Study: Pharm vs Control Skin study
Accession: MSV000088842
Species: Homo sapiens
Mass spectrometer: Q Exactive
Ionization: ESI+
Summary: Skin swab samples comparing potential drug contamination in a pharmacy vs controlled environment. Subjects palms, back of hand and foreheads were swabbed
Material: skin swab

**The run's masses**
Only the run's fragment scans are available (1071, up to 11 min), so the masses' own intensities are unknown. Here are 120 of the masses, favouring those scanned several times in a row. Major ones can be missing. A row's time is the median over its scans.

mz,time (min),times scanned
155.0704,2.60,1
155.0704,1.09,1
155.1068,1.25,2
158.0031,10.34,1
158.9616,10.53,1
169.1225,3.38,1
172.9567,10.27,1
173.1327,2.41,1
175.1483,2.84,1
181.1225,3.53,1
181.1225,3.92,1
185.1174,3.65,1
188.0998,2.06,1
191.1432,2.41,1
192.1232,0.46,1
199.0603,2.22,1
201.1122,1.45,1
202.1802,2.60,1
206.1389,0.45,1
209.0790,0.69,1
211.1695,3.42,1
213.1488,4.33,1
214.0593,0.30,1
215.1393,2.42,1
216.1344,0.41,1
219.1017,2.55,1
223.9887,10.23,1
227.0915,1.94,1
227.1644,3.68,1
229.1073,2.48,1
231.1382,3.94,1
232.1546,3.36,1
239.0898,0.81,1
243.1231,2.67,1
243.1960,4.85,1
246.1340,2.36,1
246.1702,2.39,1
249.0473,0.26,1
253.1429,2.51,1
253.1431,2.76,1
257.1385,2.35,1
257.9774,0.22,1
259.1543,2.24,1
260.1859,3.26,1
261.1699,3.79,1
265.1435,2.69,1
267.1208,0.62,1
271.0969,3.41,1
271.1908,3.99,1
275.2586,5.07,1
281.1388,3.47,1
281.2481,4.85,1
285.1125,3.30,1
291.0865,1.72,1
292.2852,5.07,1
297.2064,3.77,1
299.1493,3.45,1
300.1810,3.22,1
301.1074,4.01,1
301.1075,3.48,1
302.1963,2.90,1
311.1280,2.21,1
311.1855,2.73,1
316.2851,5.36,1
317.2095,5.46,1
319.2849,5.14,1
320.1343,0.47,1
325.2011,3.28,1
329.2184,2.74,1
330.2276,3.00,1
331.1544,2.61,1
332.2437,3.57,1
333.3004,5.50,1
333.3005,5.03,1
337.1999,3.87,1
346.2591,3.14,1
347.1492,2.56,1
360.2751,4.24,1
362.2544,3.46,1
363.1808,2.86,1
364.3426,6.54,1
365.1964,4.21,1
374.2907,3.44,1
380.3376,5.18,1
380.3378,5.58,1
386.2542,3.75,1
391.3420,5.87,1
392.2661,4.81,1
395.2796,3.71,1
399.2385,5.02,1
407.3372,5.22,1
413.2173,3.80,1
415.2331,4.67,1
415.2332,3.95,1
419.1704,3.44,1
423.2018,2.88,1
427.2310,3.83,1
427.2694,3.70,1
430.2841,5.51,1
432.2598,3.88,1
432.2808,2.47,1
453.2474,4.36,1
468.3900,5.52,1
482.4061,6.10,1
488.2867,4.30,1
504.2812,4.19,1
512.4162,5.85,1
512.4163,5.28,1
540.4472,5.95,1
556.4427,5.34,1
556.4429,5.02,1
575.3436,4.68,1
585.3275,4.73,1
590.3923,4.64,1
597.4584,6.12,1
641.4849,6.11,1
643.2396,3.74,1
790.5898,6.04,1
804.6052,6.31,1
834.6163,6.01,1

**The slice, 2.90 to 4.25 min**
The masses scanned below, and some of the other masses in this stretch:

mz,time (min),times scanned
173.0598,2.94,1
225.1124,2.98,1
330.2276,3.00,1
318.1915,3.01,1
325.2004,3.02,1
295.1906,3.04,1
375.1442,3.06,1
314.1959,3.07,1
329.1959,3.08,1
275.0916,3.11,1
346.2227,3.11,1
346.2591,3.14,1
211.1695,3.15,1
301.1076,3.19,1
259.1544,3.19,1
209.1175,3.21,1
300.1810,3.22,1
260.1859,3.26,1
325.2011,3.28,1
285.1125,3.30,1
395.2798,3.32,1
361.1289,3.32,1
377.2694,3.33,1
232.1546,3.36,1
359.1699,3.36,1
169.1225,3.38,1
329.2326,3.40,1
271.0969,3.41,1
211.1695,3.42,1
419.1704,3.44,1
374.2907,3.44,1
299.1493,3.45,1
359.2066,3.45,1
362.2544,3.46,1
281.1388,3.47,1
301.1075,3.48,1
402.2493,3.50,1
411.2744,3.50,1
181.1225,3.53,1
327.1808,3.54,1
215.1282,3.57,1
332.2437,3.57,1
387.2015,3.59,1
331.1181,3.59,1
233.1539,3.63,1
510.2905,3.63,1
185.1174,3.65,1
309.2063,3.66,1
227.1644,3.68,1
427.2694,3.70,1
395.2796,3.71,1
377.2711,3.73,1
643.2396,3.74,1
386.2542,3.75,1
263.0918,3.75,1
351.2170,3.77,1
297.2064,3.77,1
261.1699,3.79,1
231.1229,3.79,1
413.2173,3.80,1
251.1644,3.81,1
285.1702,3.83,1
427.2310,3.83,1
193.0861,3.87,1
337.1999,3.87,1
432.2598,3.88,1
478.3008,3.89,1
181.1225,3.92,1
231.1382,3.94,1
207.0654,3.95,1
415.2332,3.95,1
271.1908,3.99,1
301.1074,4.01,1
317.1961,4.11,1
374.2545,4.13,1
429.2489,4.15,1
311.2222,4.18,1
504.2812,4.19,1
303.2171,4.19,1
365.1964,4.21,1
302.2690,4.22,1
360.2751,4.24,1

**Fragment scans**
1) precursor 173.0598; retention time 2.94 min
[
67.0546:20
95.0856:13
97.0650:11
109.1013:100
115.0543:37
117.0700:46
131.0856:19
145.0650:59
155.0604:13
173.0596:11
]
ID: Composition C11H9O2+; not identified further.

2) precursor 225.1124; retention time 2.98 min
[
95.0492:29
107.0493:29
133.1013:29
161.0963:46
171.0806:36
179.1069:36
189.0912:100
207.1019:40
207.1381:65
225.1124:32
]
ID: C12H17O4+; most likely C12H16O4 as [M+H]+. No structure assigned. (p = 0.82)

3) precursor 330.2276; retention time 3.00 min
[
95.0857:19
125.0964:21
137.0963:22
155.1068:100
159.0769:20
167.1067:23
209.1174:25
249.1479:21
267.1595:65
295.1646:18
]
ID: C17H32NO5+; most likely C17H28O5 as [M+NH4]+. No structure assigned. (p = 0.85).
Ranked candidates for C17H28O5 [M+NH4]+:
  Arteether, CCOC1OC2OC3(C)CCC4C(C)CCC(C1C)C24OO3: 15%
  other: 85%

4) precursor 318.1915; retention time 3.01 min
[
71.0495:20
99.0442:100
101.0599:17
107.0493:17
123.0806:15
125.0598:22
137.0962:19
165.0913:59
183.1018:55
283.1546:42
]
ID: C15H28NO6+; most likely C15H24O6 as [M+NH4]+. No structure assigned. (p = 0.89)

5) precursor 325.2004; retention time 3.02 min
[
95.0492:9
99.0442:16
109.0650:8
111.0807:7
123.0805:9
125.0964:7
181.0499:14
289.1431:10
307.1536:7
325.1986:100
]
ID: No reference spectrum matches. Formula: undetermined. Small ions: 125.0964 C8H13O+, 111.0807 C7H11O+, 109.0650 C7H9O+, 99.0442 C5H7O2+, 95.0492 C6H7O+.

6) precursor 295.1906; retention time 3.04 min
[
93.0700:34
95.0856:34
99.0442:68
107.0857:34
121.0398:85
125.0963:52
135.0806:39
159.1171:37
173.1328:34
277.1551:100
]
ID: Appears at about the same time as scan 3, and together they fit one molecule, C17H28O5, as [M+NH4]+ there and [M+H-H2O]+ here. That would make the ion C17H27O4+.

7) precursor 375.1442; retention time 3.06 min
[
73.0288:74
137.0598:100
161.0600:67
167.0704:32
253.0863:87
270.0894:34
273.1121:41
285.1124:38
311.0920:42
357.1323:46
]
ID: Tentatively COc1cc(C2Oc3c(OC)cc(C(=O)CCO)cc3C2CO)ccc1O or a related isomer (C20H22O7, [M+H]+). (p = 0.51).
Ranked candidates for C20H22O7 [M+H]+:
  COc1cc(C2Oc3c(OC)cc(C(=O)CCO)cc3C2CO)ccc1O: 36%
  other: 64%

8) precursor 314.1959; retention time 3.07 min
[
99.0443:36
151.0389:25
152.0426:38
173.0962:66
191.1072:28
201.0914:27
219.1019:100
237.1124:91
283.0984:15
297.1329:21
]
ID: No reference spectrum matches. Formula: undetermined. Small ions: 99.0443 C5H7O2+.

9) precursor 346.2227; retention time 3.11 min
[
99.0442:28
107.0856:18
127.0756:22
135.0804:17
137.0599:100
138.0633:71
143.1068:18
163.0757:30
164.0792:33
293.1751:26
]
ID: C17H32NO6+; most likely C17H28O6 as [M+NH4]+. No structure assigned. This scan alone may not settle the call. (p = 0.71)

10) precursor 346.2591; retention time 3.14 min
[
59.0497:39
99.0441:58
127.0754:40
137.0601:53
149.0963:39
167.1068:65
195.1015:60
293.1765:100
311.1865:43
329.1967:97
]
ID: C18H36NO5+; most likely C18H32O5 as [M+NH4]+. No structure assigned. (p = 0.82)

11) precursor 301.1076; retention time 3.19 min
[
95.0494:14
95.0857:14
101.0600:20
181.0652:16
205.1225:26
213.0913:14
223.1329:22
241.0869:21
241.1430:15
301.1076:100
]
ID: Composition C17H17O5+; not identified further. (p = 0.95)

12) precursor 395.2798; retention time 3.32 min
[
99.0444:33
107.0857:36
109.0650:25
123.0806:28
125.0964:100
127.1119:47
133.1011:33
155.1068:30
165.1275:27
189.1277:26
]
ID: Composition C23H39O5+; not identified further. (p = 0.98)

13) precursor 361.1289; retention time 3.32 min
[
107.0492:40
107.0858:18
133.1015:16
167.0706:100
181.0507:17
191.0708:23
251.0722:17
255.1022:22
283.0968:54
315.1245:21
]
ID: C19H21O7+; most likely C19H20O7 as [M+H]+. No structure assigned. (p = 0.92).
Ranked candidates for C19H20O7 [M+H]+:
  COc1cc(C2Oc3c(OC)cc(C=O)cc3C2CO)cc(OC)c1O: 15%
  other: 85%

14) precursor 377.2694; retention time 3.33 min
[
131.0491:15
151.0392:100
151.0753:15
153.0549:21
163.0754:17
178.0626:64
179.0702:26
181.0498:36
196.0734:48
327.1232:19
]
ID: Tentative composition C23H37O4+. (p = 0.56)

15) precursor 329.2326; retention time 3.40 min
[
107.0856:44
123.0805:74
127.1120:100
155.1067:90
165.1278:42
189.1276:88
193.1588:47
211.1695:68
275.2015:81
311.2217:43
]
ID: Composition C18H33O5+; not identified further. (p = 0.99)

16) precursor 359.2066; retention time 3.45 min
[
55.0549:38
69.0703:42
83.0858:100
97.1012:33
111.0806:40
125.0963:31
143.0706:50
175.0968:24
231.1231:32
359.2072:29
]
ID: Composition C18H31O7+; not identified further. (p = 0.94)

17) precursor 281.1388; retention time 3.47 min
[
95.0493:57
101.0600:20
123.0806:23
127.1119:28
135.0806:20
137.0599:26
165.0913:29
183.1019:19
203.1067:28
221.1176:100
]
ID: C15H21O5+; most likely C15H20O5 as [M+H]+. No structure assigned. (p = 0.75).
Ranked candidates for C15H20O5 [M+H]+:
  Phaseic acid, CC(C=CC1(O)C2(C)COC1(C)CC(=O)C2)=CC(=O)O: 31%
  other: 69%

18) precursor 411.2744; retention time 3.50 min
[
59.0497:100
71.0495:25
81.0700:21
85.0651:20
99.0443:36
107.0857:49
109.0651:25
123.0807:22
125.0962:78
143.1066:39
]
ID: Composition C23H39O6+; not identified further. (p = 1.00)

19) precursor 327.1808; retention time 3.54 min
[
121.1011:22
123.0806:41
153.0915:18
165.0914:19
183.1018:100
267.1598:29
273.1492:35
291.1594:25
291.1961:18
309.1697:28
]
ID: Composition C17H27O6+; not identified further. (p = 0.94)

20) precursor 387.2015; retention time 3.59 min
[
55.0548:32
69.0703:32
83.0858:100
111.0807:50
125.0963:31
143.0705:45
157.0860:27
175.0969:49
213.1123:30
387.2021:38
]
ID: Tentative composition C19H31O8+. (p = 0.88)

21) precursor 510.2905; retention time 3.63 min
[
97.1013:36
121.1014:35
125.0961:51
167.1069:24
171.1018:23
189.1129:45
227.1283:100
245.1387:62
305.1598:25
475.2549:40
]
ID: C23H44NO11+; most likely C23H40O11 as [M+NH4]+. No structure assigned. (p = 0.97)

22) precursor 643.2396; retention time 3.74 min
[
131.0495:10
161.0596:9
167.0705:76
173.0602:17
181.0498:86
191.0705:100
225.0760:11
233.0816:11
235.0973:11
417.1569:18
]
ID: C33H39O13+; most likely C33H38O13 as [M+H]+. No structure assigned. (p = 0.87)

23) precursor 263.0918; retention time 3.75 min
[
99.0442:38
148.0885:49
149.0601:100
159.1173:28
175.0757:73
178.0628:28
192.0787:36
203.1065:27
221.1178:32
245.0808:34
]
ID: Composition C14H15O5+; not identified further. (p = 0.99)

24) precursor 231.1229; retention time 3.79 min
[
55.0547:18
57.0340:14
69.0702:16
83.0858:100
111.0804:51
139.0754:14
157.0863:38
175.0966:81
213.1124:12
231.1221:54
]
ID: Composition C11H19O5+; not identified further. (p = 0.99)

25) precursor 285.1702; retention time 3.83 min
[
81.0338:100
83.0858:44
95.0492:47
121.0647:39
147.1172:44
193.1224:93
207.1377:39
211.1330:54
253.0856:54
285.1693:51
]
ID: C15H25O5+; most likely C15H24O5 as [M+H]+. No structure assigned. (p = 0.73).
Ranked candidates for C15H24O5 [M+H]+:
  O=C(CCCCCCCc1ccco1)OCC(O)CO (in silico): 11%
  CCC=CCC1C(=O)CCC1CC(=O)OCC(O)CO: 6%
  CCC=CCC(O)C1CC2OC(CC(=O)OC)CC2O1: 5%
  other: 78%

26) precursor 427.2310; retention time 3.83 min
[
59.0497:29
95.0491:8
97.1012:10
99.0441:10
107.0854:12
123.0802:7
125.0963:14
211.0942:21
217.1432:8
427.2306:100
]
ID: C20H36NaO8+; most likely C20H36O8 as [M+Na]+. No structure assigned. (p = 0.93)

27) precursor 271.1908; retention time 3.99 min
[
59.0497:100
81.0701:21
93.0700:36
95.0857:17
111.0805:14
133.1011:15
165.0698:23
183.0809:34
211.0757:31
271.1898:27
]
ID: Composition C15H27O4+; not identified further. (p = 0.99)

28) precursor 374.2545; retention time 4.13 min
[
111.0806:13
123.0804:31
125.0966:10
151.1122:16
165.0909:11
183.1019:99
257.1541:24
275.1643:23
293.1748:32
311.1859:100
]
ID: C19H36NO6+; most likely C19H32O6 as [M+NH4]+. No structure assigned. (p = 0.91)

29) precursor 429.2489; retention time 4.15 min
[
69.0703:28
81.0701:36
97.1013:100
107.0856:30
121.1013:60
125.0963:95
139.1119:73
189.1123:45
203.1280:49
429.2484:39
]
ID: Composition C22H37O8+; not identified further. (p = 0.98)

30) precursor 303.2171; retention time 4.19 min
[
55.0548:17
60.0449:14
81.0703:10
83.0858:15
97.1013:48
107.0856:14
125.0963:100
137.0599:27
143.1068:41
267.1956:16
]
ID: C16H31O5+; most likely C16H30O5 as [M+H]+. No structure assigned. (p = 0.96).
Ranked candidates for C16H30O5 [M+H]+:
  8-(8-hydroxyoctanoyloxy)octanoic acid, O=C(O)CCCCCCCOC(=O)CCCCCCCO: 10%
  other: 90%

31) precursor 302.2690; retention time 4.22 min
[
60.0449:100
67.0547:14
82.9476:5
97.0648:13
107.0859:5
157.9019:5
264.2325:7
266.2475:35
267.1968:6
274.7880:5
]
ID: C17H36NO3+; most likely C17H35NO3 as [M+H]+. No structure assigned. (p = 0.94).
Ranked candidates for C17H35NO3 [M+H]+:
  2-dodecyl-5-(hydroxymethyl)pyrrolidine-3,4-diol, CCCCCCCCCCCCC1NC(CO)C(O)C1O: 8%
  CCC(O)CCCCCCCCC1CCC(O)C(CO)N1 (in silico): 7%
  2-(hydroxymethyl)-6-undecylpiperidine-3,4-diol, CCCCCCCCCCCC1CC(O)C(O)C(CO)N1: 4%
  other: 81%

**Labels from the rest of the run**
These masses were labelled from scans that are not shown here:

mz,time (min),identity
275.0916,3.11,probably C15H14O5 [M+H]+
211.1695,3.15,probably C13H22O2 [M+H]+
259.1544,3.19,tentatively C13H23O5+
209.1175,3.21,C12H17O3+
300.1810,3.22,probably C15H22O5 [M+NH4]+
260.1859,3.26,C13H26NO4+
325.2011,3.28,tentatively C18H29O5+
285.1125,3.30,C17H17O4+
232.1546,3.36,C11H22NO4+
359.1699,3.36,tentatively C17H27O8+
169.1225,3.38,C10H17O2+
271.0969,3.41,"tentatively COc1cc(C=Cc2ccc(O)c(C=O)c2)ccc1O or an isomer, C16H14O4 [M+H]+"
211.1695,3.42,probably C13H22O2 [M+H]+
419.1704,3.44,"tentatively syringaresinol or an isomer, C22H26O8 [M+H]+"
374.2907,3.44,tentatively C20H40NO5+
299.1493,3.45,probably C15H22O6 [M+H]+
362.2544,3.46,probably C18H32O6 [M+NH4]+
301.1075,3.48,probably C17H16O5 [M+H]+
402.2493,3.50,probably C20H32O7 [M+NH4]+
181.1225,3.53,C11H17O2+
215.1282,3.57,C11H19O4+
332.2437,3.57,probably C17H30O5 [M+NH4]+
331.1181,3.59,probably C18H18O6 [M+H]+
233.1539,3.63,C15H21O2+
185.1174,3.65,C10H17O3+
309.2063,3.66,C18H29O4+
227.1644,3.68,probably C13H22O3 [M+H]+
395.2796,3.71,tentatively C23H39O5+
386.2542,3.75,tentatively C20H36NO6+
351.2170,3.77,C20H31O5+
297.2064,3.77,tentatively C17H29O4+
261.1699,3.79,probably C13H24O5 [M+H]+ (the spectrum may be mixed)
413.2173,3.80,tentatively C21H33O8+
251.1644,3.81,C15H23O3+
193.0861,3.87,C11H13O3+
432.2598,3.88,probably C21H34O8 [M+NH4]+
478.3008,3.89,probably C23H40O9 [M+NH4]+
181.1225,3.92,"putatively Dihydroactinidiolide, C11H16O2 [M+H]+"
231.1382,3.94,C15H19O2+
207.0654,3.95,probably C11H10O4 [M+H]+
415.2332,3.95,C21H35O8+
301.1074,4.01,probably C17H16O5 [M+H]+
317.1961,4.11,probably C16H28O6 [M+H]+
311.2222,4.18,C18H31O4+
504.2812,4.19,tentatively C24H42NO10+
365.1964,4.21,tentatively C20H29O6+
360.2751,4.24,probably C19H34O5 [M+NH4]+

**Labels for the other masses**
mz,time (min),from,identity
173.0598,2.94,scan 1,probably C11H9O2+
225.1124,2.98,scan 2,probably C12H16O4 [M+H]+
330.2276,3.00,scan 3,probably C17H28O5 [M+NH4]+
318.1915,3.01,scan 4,probably C15H24O6 [M+NH4]+
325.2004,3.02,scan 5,unknown
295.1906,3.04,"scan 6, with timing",probably [M+H-H2O]+ of the molecule that gives 330.2276 (C17H28O5)
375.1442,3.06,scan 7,"tentatively COc1cc(C2Oc3c(OC)cc(C(=O)CCO)cc3C2CO)ccc1O or an isomer, C20H22O7 [M+H]+"
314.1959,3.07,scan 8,unknown
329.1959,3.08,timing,probably [M+H]+ of the molecule that gives 346.2227 (C17H28O6)
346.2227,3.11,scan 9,probably C17H28O6 [M+NH4]+
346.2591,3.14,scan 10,probably C18H32O5 [M+NH4]+
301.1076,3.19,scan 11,C17H17O5+
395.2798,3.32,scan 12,C23H39O5+
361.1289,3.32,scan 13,probably C19H20O7 [M+H]+
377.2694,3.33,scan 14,tentatively C23H37O4+
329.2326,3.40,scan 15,C18H33O5+
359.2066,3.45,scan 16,C18H31O7+
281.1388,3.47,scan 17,probably C15H20O5 [M+H]+
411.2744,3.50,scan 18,C23H39O6+
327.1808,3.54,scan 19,C17H27O6+
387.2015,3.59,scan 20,tentatively C19H31O8+
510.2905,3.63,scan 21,probably C23H40O11 [M+NH4]+
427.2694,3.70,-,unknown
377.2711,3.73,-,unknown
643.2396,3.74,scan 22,probably C33H38O13 [M+H]+
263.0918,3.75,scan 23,C14H15O5+
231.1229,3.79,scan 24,C11H19O5+
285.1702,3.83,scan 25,probably C15H24O5 [M+H]+
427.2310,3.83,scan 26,probably C20H36O8 [M+Na]+
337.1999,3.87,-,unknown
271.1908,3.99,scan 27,C15H27O4+
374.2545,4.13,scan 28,probably C19H32O6 [M+NH4]+
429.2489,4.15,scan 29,C22H37O8+
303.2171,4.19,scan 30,probably C16H30O5 [M+H]+
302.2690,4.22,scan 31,probably C17H35NO3 [M+H]+

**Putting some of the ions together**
- At 3.00 min, 2 masses probably come from one molecule, C17H28O5: 330.2276 [M+NH4]+ and 295.1906 [M+H-H2O]+.
- At 3.11 min, 2 masses probably come from one molecule, C17H28O6: 346.2227 [M+NH4]+ and 329.1959 [M+H]+.